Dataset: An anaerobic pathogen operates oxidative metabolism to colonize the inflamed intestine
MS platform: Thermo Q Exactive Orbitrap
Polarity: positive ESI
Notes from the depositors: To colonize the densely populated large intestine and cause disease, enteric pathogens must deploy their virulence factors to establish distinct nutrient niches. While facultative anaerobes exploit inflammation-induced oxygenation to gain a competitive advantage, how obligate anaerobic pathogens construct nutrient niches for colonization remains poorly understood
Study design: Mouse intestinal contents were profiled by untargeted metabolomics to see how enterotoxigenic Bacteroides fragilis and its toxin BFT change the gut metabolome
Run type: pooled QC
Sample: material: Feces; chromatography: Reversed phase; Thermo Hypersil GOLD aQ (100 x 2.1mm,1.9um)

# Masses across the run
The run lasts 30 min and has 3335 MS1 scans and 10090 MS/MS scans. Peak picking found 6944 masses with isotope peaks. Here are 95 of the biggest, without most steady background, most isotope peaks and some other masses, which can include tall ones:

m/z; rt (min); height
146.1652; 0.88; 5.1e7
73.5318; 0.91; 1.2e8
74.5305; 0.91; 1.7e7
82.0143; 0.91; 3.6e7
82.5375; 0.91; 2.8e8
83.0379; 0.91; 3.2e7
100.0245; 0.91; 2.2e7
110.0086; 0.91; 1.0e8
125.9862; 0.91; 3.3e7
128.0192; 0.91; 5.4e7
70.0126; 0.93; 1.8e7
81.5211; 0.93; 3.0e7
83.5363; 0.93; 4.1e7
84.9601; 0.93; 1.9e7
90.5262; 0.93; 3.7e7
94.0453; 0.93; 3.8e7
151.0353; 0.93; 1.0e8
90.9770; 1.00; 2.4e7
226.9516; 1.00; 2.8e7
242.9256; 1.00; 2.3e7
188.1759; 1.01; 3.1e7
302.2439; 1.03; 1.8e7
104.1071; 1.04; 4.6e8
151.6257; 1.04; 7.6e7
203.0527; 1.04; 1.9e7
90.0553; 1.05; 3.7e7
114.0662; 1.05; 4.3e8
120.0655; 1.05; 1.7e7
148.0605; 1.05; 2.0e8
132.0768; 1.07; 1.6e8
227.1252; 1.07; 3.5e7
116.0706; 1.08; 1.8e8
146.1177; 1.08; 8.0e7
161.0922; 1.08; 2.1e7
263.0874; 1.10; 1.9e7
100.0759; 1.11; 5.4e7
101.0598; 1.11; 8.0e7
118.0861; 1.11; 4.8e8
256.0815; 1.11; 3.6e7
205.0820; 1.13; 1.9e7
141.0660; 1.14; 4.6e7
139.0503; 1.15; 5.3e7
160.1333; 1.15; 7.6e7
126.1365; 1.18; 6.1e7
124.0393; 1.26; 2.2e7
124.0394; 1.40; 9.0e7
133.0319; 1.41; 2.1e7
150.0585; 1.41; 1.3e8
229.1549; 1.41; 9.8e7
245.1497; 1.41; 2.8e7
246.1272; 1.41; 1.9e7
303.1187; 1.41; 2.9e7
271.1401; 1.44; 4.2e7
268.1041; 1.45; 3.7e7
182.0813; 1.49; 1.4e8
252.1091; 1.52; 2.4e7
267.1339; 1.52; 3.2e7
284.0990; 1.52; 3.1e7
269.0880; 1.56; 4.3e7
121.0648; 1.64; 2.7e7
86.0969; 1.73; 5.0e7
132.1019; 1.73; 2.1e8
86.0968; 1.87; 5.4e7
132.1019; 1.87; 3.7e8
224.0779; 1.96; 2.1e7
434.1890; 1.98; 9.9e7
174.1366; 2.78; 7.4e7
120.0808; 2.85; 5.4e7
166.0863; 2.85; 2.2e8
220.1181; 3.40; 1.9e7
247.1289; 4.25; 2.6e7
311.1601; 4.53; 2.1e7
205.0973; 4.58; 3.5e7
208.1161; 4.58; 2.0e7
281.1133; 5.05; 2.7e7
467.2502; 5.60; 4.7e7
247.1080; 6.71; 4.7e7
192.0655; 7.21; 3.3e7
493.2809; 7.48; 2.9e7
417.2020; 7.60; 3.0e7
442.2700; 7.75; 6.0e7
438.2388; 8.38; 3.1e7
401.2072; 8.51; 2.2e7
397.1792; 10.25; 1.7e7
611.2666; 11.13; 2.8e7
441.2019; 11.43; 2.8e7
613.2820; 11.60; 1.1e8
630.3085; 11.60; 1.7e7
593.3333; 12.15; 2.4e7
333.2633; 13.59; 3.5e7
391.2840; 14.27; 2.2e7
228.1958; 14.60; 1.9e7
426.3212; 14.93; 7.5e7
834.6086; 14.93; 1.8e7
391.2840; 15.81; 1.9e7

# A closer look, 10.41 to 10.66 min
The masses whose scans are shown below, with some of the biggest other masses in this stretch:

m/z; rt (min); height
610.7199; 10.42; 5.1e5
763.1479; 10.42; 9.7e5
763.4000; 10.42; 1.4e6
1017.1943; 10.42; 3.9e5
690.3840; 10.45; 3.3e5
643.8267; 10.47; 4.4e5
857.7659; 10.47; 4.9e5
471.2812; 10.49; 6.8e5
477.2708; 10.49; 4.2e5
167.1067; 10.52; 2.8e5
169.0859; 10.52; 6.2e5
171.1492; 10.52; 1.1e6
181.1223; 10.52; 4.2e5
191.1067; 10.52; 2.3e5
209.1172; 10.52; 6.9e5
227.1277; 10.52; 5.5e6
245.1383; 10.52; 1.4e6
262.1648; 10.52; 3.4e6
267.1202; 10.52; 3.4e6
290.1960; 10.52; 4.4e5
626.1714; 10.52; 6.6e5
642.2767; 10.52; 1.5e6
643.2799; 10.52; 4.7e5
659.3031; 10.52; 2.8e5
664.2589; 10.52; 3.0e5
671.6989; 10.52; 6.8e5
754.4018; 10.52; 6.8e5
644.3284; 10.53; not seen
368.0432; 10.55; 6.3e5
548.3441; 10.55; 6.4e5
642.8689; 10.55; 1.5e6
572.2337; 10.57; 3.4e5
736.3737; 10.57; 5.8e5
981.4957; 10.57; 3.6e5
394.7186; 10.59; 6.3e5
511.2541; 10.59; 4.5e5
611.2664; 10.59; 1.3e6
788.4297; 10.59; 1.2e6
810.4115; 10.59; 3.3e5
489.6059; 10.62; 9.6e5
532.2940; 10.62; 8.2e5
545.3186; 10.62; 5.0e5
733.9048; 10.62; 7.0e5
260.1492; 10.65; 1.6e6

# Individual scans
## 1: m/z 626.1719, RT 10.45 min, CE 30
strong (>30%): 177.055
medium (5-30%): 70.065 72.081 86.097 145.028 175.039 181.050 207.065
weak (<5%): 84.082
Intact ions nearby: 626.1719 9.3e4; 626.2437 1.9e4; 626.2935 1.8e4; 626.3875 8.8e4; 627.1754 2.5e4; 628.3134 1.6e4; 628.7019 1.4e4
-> C27H32NO16+; most likely C27H28O16 as [M+NH4]+. No structure assigned. The spectrum may be mixed.
Annotated peaks:
  145.028 C9H5O2+
  175.039 C10H7O3+
  177.055 C10H9O3+
  181.050 C9H9O4+
  207.065 C11H11O4+

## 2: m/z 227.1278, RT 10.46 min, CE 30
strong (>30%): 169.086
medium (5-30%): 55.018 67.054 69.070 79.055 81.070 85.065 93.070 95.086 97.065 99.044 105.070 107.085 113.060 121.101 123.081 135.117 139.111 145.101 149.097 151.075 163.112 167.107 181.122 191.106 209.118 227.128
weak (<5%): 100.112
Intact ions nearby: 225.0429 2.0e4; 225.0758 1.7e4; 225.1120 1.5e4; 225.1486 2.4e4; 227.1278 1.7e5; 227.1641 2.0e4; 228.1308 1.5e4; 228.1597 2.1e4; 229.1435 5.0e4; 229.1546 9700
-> Composition C12H19O4+; not identified further.
Annotated peaks:
  55.018 C3H3O+
  67.054 C5H7+
  69.070 C5H9+
  79.055 C6H7+
  81.070 C6H9+
  85.065 C5H9O+
  93.070 C7H9+
  95.086 C7H11+
  97.065 C6H9O+
  99.044 C5H7O2+
  105.070 C8H9+
  107.085 C8H11+
  113.060 C6H9O2+
  121.101 C9H13+
  123.081 C8H11O+
  135.117 C10H15+ (C2H4O4 lost)
  139.111 C9H15O+ (C3H4O3 lost)
  145.101 C11H13+
  149.097 C10H13O+ (C2H6O3 lost)
  151.075 C9H11O2+ (C3H8O2 lost)
  163.112 C11H15O+ (CH2O2 + H2O lost)
  167.107 C10H15O2+ (C2H4O2 lost)
  169.086 C9H13O3+ (C3H6O lost)
  181.122 C11H17O2+ (CH2O2 lost)
  191.106 C12H15O2+ (2 H2O lost)
  209.118 C12H17O3+ (H2O lost)
  227.128 C12H19O4+ precursor

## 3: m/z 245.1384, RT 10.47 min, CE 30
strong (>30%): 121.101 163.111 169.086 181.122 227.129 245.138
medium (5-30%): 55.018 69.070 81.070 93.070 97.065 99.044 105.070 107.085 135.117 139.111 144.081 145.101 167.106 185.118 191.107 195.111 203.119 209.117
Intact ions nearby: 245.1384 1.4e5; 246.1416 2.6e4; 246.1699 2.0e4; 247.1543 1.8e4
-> C12H21O5+; most likely C12H20O5 as [M+H]+. No structure assigned.
Annotated peaks:
  55.018 C3H3O+
  69.070 C5H9+
  81.070 C6H9+
  93.070 C7H9+
  97.065 C6H9O+
  99.044 C5H7O2+
  105.070 C8H9+
  107.085 C8H11+
  121.101 C9H13+
  135.117 C10H15+
  139.111 C9H15O+
  145.101 C11H13+
  163.111 C11H15O+
  167.106 C10H15O2+ (C2H6O3 lost)
  169.086 C9H13O3+ (C3H8O2 lost)
  181.122 C11H17O2+ (CH2O2 + H2O lost)
  185.118 C10H17O3+ (C2H4O2 lost)
  191.107 C12H15O2+ (3 H2O lost)
  209.117 C12H17O3+ (2 H2O lost)
  227.129 C12H19O4+ (H2O lost)
  245.138 C12H21O5+ precursor

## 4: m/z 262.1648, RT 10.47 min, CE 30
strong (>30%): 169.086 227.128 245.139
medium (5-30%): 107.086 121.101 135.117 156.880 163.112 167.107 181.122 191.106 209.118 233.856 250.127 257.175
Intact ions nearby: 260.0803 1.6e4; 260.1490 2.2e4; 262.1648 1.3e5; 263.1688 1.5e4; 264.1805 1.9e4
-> Comes out with scan 3, and the two masses fit one molecule, C12H20O5, as [M+H]+ there and [M+NH4]+ here. The ion is then C12H24NO5+.
Annotated peaks:
  107.086 C8H11+
  121.101 C9H13+
  135.117 C10H15+
  163.112 C11H15O+
  167.107 C10H15O2+
  169.086 C9H13O3+
  181.122 C11H17O2+
  191.106 C12H15O2+
  209.118 C12H17O3+ (2 H2O + NH3 lost)
  227.128 C12H19O4+ (H2O + NH3 lost)
  245.139 C12H21O5+ (NH3 lost)

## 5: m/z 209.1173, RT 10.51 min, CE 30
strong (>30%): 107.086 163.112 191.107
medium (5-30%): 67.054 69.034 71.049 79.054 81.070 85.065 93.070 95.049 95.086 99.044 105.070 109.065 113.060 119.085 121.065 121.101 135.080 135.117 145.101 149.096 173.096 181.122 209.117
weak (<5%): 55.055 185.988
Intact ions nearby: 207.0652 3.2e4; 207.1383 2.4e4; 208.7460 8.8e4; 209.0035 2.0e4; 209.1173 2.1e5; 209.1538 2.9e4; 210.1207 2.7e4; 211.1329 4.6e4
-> Comes out with scan 3, and together they fit one molecule, C12H20O5, as [M+H]+ there and [M+H-2H2O]+ here. So this ion is probably C12H17O3+.
Annotated peaks:
  55.055 C4H7+
  67.054 C5H7+
  69.034 C4H5O+
  71.049 C4H7O+
  79.054 C6H7+
  81.070 C6H9+
  85.065 C5H9O+
  93.070 C7H9+
  95.049 C6H7O+
  95.086 C7H11+
  99.044 C5H7O2+
  105.070 C8H9+
  107.086 C8H11+
  109.065 C7H9O+
  113.060 C6H9O2+ (C6H8O lost)
  119.085 C9H11+ (C3H6O3 lost)
  121.065 C8H9O+ (C4H8O2 lost)
  121.101 C9H13+ (C3H4O3 lost)
  135.080 C9H11O+ (C3H6O2 lost)
  135.117 C10H15+ (C2H2O3 lost)
  145.101 C11H13+ (CH2O2 + H2O lost)
  149.096 C10H13O+ (C2H4O2 lost)
  163.112 C11H15O+ (CH2O2 lost)
  173.096 C12H13O+ (2 H2O lost)
  181.122 C11H17O2+ (CO lost)
  191.107 C12H15O2+ (H2O lost)
  209.117 C12H17O3+ precursor

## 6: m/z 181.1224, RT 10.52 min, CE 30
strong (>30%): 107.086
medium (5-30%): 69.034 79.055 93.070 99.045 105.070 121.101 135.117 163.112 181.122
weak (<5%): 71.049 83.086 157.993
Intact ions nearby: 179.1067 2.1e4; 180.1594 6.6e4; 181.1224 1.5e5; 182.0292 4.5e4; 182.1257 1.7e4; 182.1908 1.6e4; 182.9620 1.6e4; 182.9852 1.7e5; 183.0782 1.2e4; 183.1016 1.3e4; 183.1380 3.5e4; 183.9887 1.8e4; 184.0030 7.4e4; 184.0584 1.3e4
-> Comes out with scan 3, which has this ion among its fragments, so it may be a piece broken off in the ion source. From this scan alone: Level 3: C11H16O2 | [M+H]+ | Dihydroactinidiolide or isomer | CC1(C)CCCC2(C)OC(=O)C=C12. Class: Organoheterocyclic compounds > Benzofurans.
Annotated peaks:
  69.034 C4H5O+
  79.055 C6H7+
  83.086 C6H11+ (C5H6O2 lost)
  93.070 C7H9+ (C4H8O2 lost)
  105.070 C8H9+ (C3H8O2 lost)
  107.086 C8H11+ (C3H6O2 lost)
  121.101 C9H13+ (C2H4O2 lost)
  135.117 C10H15+ (CH2O2 lost)
  163.112 C11H15O+ (H2O lost)
  181.122 C11H17O2+ precursor

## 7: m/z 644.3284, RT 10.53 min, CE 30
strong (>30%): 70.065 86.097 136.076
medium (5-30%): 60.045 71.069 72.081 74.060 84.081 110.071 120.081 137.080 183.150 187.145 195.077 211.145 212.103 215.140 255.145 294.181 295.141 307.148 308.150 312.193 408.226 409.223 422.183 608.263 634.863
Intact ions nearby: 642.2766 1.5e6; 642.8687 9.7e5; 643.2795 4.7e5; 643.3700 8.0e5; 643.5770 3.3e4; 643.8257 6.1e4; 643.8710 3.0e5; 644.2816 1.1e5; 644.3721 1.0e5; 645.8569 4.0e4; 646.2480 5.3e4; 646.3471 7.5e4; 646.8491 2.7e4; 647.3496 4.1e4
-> By mass alone: 136.076 C8H10NO+, 120.081 C8H10N+, 110.071 C5H8N3+, 86.097 C5H12N+, 84.081 C5H10N+, 74.060 C3H8NO+, 72.081 C4H10N+, 70.065 C4H8N+, 60.045 C2H6NO+. No formula scored well. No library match.

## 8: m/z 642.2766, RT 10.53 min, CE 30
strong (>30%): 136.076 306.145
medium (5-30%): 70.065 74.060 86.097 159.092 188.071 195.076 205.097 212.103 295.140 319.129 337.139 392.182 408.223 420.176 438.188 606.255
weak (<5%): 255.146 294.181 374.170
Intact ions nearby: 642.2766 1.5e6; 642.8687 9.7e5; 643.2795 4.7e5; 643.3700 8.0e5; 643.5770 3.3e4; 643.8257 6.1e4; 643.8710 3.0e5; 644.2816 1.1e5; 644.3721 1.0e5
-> C31H40N5O10+; most likely C31H39N5O10 as [M+H]+. No structure assigned.
Annotated peaks:
  70.065 C4H8N+
  74.060 C3H8NO+
  86.097 C5H12N+
  136.076 C8H10NO+
  159.092 C10H11N2+
  188.071 C11H10NO2+
  195.076 C9H11N2O3+
  205.097 C11H13N2O2+
  212.103 C9H14N3O3+
  255.146 C11H19N4O3+
  294.181 C15H24N3O3+
  295.140 C13H19N4O4+
  306.145 C15H20N3O4+
  319.129 C16H19N2O5+
  337.139 C16H21N2O6+
  374.170 C19H24N3O5+
  392.182 C19H26N3O6+
  420.176 C20H26N3O7+
  438.188 C20H28N3O8+
  606.255 C31H36N5O8+ (2 H2O lost)
Ranked candidates for C31H39N5O10 [M+H]+:
  CC(O)C(=O)NC(C(=O)NC(Cc1ccc(O)cc1)C(=O)NC(C(=O)NC(Cc1c[nH]c2ccccc12)C(=O)O)C(C)O)C(C)O (in silico), p=0.21
  something else, p=0.79

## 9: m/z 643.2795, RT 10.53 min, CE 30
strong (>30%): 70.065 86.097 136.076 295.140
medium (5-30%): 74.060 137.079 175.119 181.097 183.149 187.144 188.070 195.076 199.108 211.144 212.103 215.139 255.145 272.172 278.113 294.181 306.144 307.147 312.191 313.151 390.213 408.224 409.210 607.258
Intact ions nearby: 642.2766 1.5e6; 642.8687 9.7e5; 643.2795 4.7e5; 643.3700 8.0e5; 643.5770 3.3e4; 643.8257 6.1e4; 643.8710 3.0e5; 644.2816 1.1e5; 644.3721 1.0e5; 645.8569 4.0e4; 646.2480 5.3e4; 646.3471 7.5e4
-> C31H40N5O10+; most likely C31H39N5O10 as [M+H]+. No structure assigned. Likely class: Carboxylic acids and derivatives. The selected precursor is its M+1 isotope peak. The spectrum may be mixed.

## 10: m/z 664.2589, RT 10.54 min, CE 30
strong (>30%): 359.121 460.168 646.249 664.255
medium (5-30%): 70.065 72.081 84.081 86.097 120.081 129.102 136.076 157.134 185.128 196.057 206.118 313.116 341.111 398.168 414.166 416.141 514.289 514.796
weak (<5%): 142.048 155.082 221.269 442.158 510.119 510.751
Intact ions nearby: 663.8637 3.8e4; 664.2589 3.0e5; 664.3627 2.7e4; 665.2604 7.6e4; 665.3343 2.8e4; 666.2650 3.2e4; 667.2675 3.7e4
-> Comes out with scan 8, and the two masses fit one molecule, C31H39N5O10, as [M+H]+ there and [M+Na]+ here. Going by this scan only: Neutral losses: H2O to 646.249. By mass alone: 157.134 C8H17N2O+, 136.076 C8H10NO+, 129.102 C6H13N2O+, 120.081 C8H10N+, 86.097 C5H12N+, 84.081 C5H10N+, 72.081 C4H10N+, 70.065 C4H8N+. No formula scored well. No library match.

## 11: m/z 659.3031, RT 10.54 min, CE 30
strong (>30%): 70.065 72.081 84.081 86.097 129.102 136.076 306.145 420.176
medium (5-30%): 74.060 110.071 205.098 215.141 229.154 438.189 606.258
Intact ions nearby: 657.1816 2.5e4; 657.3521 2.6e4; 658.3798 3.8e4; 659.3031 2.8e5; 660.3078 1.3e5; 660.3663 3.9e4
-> Elutes with scan 8, and the two masses fit one molecule, C31H39N5O10, as [M+H]+ there and [M+NH4]+ here. The ion is then C31H43N6O10+.
Annotated peaks:
  70.065 C4H8N+
  72.081 C4H10N+
  74.060 C3H8NO+
  84.081 C5H10N+
  86.097 C5H12N+
  110.071 C5H8N3+
  129.102 C6H13N2O+
  136.076 C8H10NO+
  205.098 C11H13N2O2+
  306.145 C15H20N3O4+
  606.258 C31H36N5O8+ (2 H2O + NH3 lost)

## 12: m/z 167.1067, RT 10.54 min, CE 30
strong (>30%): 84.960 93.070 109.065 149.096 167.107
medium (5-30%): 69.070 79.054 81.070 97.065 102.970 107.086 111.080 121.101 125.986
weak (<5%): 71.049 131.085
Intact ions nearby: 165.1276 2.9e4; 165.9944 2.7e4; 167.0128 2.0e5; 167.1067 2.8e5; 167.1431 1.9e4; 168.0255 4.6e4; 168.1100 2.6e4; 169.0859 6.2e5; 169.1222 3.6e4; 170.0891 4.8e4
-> Comes out with scan 3, whose fragments include this mass, so it may be a piece formed before the scan. Without that clue: Composition C10H15O2+; not identified further.
Annotated peaks:
  69.070 C5H9+ (C5H6O2 lost)
  71.049 C4H7O+ (C6H8O lost)
  79.054 C6H7+ (C4H8O2 lost)
  81.070 C6H9+ (C4H6O2 lost)
  93.070 C7H9+ (C3H6O2 lost)
  97.065 C6H9O+ (C4H6O lost)
  107.086 C8H11+ (C2H4O2 lost)
  109.065 C7H9O+ (C3H6O lost)
  111.080 C7H11O+ (C3H4O lost)
  121.101 C9H13+ (CH2O2 lost)
  131.085 C10H11+ (2 H2O lost)
  149.096 C10H13O+ (H2O lost)
  167.107 C10H15O2+ precursor

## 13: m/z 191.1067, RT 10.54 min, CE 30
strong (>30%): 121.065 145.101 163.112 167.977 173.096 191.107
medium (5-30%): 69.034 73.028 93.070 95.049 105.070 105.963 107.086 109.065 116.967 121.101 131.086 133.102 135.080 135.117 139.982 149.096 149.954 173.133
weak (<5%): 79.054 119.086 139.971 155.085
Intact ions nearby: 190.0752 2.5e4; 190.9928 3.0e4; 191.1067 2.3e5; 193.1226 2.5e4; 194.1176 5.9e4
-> Comes out with scan 3, which has this ion among its fragments, so it may be a piece broken off in the ion source. Without that clue: Composition C12H15O2+; not identified further.
Annotated peaks:
  69.034 C4H5O+
  73.028 C3H5O2+
  79.054 C6H7+
  93.070 C7H9+ (C5H6O2 lost)
  95.049 C6H7O+ (C6H8O lost)
  105.070 C8H9+ (C4H6O2 lost)
  107.086 C8H11+ (C4H4O2 lost)
  109.065 C7H9O+ (C5H6O lost)
  119.086 C9H11+ (C3H4O2 lost)
  121.065 C8H9O+ (C4H6O lost)
  121.101 C9H13+ (C3H2O2 lost)
  131.086 C10H11+ (C2H4O2 lost)
  133.102 C10H13+ (C2H2O2 lost)
  135.080 C9H11O+ (C3H4O lost)
  135.117 C10H15+ (C2O2 lost)
  145.101 C11H13+ (CH2O2 lost)
  149.096 C10H13O+ (C2H2O lost)
  155.085 C12H11+ (2 H2O lost)
  163.112 C11H15O+ (CO lost)
  173.096 C12H13O+ (H2O lost)
  191.107 C12H15O2+ precursor

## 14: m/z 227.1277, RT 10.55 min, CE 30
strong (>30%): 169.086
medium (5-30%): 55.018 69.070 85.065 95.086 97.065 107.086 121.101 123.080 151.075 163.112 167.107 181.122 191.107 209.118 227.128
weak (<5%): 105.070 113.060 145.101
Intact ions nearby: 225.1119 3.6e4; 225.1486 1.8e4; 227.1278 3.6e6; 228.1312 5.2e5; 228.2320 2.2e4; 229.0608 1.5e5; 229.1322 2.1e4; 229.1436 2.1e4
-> Appears at about the same time as scan 3, and together they fit one molecule, C12H20O5, as [M+H]+ there and [M+H-H2O]+ here. The ion is then C12H19O4+.
Annotated peaks:
  55.018 C3H3O+
  69.070 C5H9+
  85.065 C5H9O+
  95.086 C7H11+
  97.065 C6H9O+
  105.070 C8H9+
  107.086 C8H11+
  113.060 C6H9O2+
  121.101 C9H13+
  123.080 C8H11O+
  145.101 C11H13+
  151.075 C9H11O2+ (C3H8O2 lost)
  163.112 C11H15O+ (CH2O2 + H2O lost)
  167.107 C10H15O2+ (C2H4O2 lost)
  169.086 C9H13O3+ (C3H6O lost)
  181.122 C11H17O2+ (CH2O2 lost)
  191.107 C12H15O2+ (2 H2O lost)
  209.118 C12H17O3+ (H2O lost)
  227.128 C12H19O4+ precursor

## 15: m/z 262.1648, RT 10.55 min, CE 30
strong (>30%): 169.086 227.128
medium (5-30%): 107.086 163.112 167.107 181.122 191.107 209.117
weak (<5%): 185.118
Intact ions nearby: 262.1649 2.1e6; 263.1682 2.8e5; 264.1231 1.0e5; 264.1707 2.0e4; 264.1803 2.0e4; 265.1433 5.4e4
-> Appears at about the same time as scan 3, and the two masses fit one molecule, C12H20O5, as [M+H]+ there and [M+NH4]+ here. So this ion is probably C12H24NO5+.
Annotated peaks:
  107.086 C8H11+
  163.112 C11H15O+
  167.107 C10H15O2+
  169.086 C9H13O3+
  181.122 C11H17O2+
  185.118 C10H17O3+ (C2H7NO2 lost)
  191.107 C12H15O2+
  209.117 C12H17O3+ (2 H2O + NH3 lost)
  227.128 C12H19O4+ (H2O + NH3 lost)

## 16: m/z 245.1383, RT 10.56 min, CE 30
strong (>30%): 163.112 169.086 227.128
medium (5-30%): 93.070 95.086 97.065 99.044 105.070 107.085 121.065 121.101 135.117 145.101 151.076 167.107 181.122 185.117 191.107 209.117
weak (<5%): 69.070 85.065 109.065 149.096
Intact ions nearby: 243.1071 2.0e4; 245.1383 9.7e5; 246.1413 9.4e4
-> C12H21O5+; most likely C12H20O5 as [M+H]+. No structure assigned.
Annotated peaks:
  69.070 C5H9+
  85.065 C5H9O+
  93.070 C7H9+
  95.086 C7H11+
  97.065 C6H9O+
  99.044 C5H7O2+
  105.070 C8H9+
  107.085 C8H11+
  109.065 C7H9O+
  121.065 C8H9O+
  121.101 C9H13+
  135.117 C10H15+
  145.101 C11H13+
  149.096 C10H13O+
  151.076 C9H11O2+
  163.112 C11H15O+
  167.107 C10H15O2+ (C2H6O3 lost)
  169.086 C9H13O3+ (C3H8O2 lost)
  181.122 C11H17O2+ (CH2O2 + H2O lost)
  185.117 C10H17O3+ (C2H4O2 lost)
  191.107 C12H15O2+ (3 H2O lost)
  209.117 C12H17O3+ (2 H2O lost)
  227.128 C12H19O4+ (H2O lost)

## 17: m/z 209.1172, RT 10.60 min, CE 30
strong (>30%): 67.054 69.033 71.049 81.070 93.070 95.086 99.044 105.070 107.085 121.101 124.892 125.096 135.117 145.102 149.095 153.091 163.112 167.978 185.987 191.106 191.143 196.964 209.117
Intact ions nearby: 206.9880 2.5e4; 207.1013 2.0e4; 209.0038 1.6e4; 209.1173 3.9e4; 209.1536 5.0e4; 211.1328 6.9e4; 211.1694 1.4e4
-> Appears at about the same time as scan 3, and the two masses fit one molecule, C12H20O5, as [M+H]+ there and [M+H-2H2O]+ here. The ion is then C12H17O3+.
Annotated peaks:
  67.054 C5H7+
  69.033 C4H5O+
  71.049 C4H7O+
  81.070 C6H9+
  93.070 C7H9+
  95.086 C7H11+
  99.044 C5H7O2+
  105.070 C8H9+
  107.085 C8H11+
  121.101 C9H13+ (C3H4O3 lost)
  125.096 C8H13O+ (C4H4O2 lost)
  135.117 C10H15+ (C2H2O3 lost)
  145.102 C11H13+ (CH2O2 + H2O lost)
  153.091 C9H13O2+ (C3H4O lost)
  163.112 C11H15O+ (CH2O2 lost)
  191.106 C12H15O2+ (H2O lost)
  209.117 C12H17O3+ precursor

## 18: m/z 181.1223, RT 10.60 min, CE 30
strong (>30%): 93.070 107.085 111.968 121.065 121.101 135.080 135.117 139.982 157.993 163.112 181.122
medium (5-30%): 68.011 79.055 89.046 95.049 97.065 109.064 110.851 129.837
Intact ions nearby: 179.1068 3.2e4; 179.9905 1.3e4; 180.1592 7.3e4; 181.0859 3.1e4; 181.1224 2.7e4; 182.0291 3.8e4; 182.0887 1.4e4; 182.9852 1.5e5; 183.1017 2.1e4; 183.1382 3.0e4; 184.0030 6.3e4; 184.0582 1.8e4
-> Elutes with scan 3, which has this ion among its fragments, so it may be a piece formed before the scan. Going by this scan only: Composition C11H17O2+; not identified further. The spectrum may be mixed.
Annotated peaks:
  79.055 C6H7+
  93.070 C7H9+ (C4H8O2 lost)
  95.049 C6H7O+ (C5H10O lost)
  97.065 C6H9O+ (C5H8O lost)
  107.085 C8H11+ (C3H6O2 lost)
  109.064 C7H9O+ (C4H8O lost)
  121.065 C8H9O+ (C3H8O lost)
  121.101 C9H13+ (C2H4O2 lost)
  135.080 C9H11O+ (C2H6O lost)
  135.117 C10H15+ (CH2O2 lost)
  163.112 C11H15O+ (H2O lost)
  181.122 C11H17O2+ precursor
Ranked candidates for C11H16O2 [M+H]+:
  Dihydroactinidiolide, CC1(C)CCCC2(C)OC(=O)C=C12, p=0.39
  5-methylidene-6-pentylpyran-2-one, C=C1C=CC(=O)OC1CCCCC, p=0.09
  something else, p=0.52

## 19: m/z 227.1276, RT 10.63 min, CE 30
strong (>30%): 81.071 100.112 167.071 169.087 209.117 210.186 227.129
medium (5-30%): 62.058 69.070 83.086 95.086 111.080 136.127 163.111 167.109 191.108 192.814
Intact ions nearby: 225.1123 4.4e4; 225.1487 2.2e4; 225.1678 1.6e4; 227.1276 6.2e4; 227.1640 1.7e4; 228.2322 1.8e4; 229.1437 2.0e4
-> Elutes with scan 3, and together they fit one molecule, C12H20O5, as [M+H]+ there and [M+H-H2O]+ here. So this ion is probably C12H19O4+.
Annotated peaks:
  69.070 C5H9+
  81.071 C6H9+
  83.086 C6H11+
  95.086 C7H11+
  111.080 C7H11O+
  163.111 C11H15O+ (CH2O2 + H2O lost)
  167.071 C9H11O3+ (C3H8O lost)
  169.087 C9H13O3+ (C3H6O lost)
  191.108 C12H15O2+ (2 H2O lost)
  209.117 C12H17O3+ (H2O lost)
  227.129 C12H19O4+ precursor
Ranked candidates for C12H18O4 [M+H]+:
  4-hexyl-3,3a,4,6a-tetrahydrofuro[2,3-c]furan-2,6-dione, CCCCCCC1OC(=O)C2OC(=O)CC12, p=0.11
  something else, p=0.89

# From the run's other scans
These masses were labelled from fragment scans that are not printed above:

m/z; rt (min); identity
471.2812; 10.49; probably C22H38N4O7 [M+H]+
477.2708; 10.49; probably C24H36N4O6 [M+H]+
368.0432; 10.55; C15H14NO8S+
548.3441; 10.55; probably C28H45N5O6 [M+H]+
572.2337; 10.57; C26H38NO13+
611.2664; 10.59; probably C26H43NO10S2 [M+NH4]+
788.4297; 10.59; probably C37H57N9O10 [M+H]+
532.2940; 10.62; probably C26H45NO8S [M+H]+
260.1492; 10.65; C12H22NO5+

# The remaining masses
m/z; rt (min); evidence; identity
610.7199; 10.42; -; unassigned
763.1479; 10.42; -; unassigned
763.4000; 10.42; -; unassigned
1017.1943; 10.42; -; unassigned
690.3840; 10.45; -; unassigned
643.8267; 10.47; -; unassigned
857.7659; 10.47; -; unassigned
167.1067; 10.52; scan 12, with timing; C10H15O2+, probably an in-source fragment of the molecule that gives 262.1648 (C12H20O5)
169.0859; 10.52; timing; probably an in-source fragment of the molecule that gives 262.1648 (C12H20O5)
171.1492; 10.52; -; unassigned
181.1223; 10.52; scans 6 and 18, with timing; tentatively Dihydroactinidiolide or an isomer, C11H16O2 [M+H]+, though it may just be an in-source fragment of the molecule that gives 262.1648 (C12H20O5)
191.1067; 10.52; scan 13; C12H15O2+
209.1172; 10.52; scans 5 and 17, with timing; probably [M+H-2H2O]+ of the molecule that gives 262.1648 (C12H20O5)
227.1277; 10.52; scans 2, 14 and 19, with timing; probably [M+H-H2O]+ of the molecule that gives 262.1648 (C12H20O5)
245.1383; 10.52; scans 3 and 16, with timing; probably [M+H]+ of the molecule that gives 262.1648 (C12H20O5)
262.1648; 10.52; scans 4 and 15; probably C12H20O5 [M+NH4]+
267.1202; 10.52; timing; probably [M+Na]+ of the molecule that gives 262.1648 (C12H20O5)
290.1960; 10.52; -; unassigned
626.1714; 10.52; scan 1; probably C27H28O16 [M+NH4]+ (the spectrum may be mixed)
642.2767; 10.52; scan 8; probably C31H39N5O10 [M+H]+
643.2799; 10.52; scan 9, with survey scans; probably an isotope peak of 642.2767
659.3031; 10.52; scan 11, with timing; probably [M+NH4]+ of the molecule that gives 642.2767 (C31H39N5O10)
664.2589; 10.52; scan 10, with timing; probably [M+Na]+ of the molecule that gives 642.2767 (C31H39N5O10)
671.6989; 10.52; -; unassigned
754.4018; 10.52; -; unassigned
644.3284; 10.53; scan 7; unassigned
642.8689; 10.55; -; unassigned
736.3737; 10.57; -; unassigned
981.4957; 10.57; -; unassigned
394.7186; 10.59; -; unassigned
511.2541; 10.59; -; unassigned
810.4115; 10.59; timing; probably [M+Na]+ of the molecule that gives 788.4297 (C37H57N9O10)
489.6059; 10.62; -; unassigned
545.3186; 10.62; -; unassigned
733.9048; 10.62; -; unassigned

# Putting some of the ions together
- At 10.52 min, 7 masses probably come from one molecule, C12H20O5: 262.1648 [M+NH4]+, 245.1383 [M+H]+, 267.1202 [M+Na]+, 227.1277 [M+H-H2O]+, 209.1172 [M+H-2H2O]+, 167.1067 fragment and 169.0859 fragment.
- At 10.52 min, 3 masses probably come from one molecule, C31H39N5O10: 642.2767 [M+H]+, 664.2589 [M+Na]+ and 659.3031 [M+NH4]+.
- At 10.59 min, 2 masses probably come from one molecule, C37H57N9O10: 788.4297 [M+H]+ and 810.4115 [M+Na]+.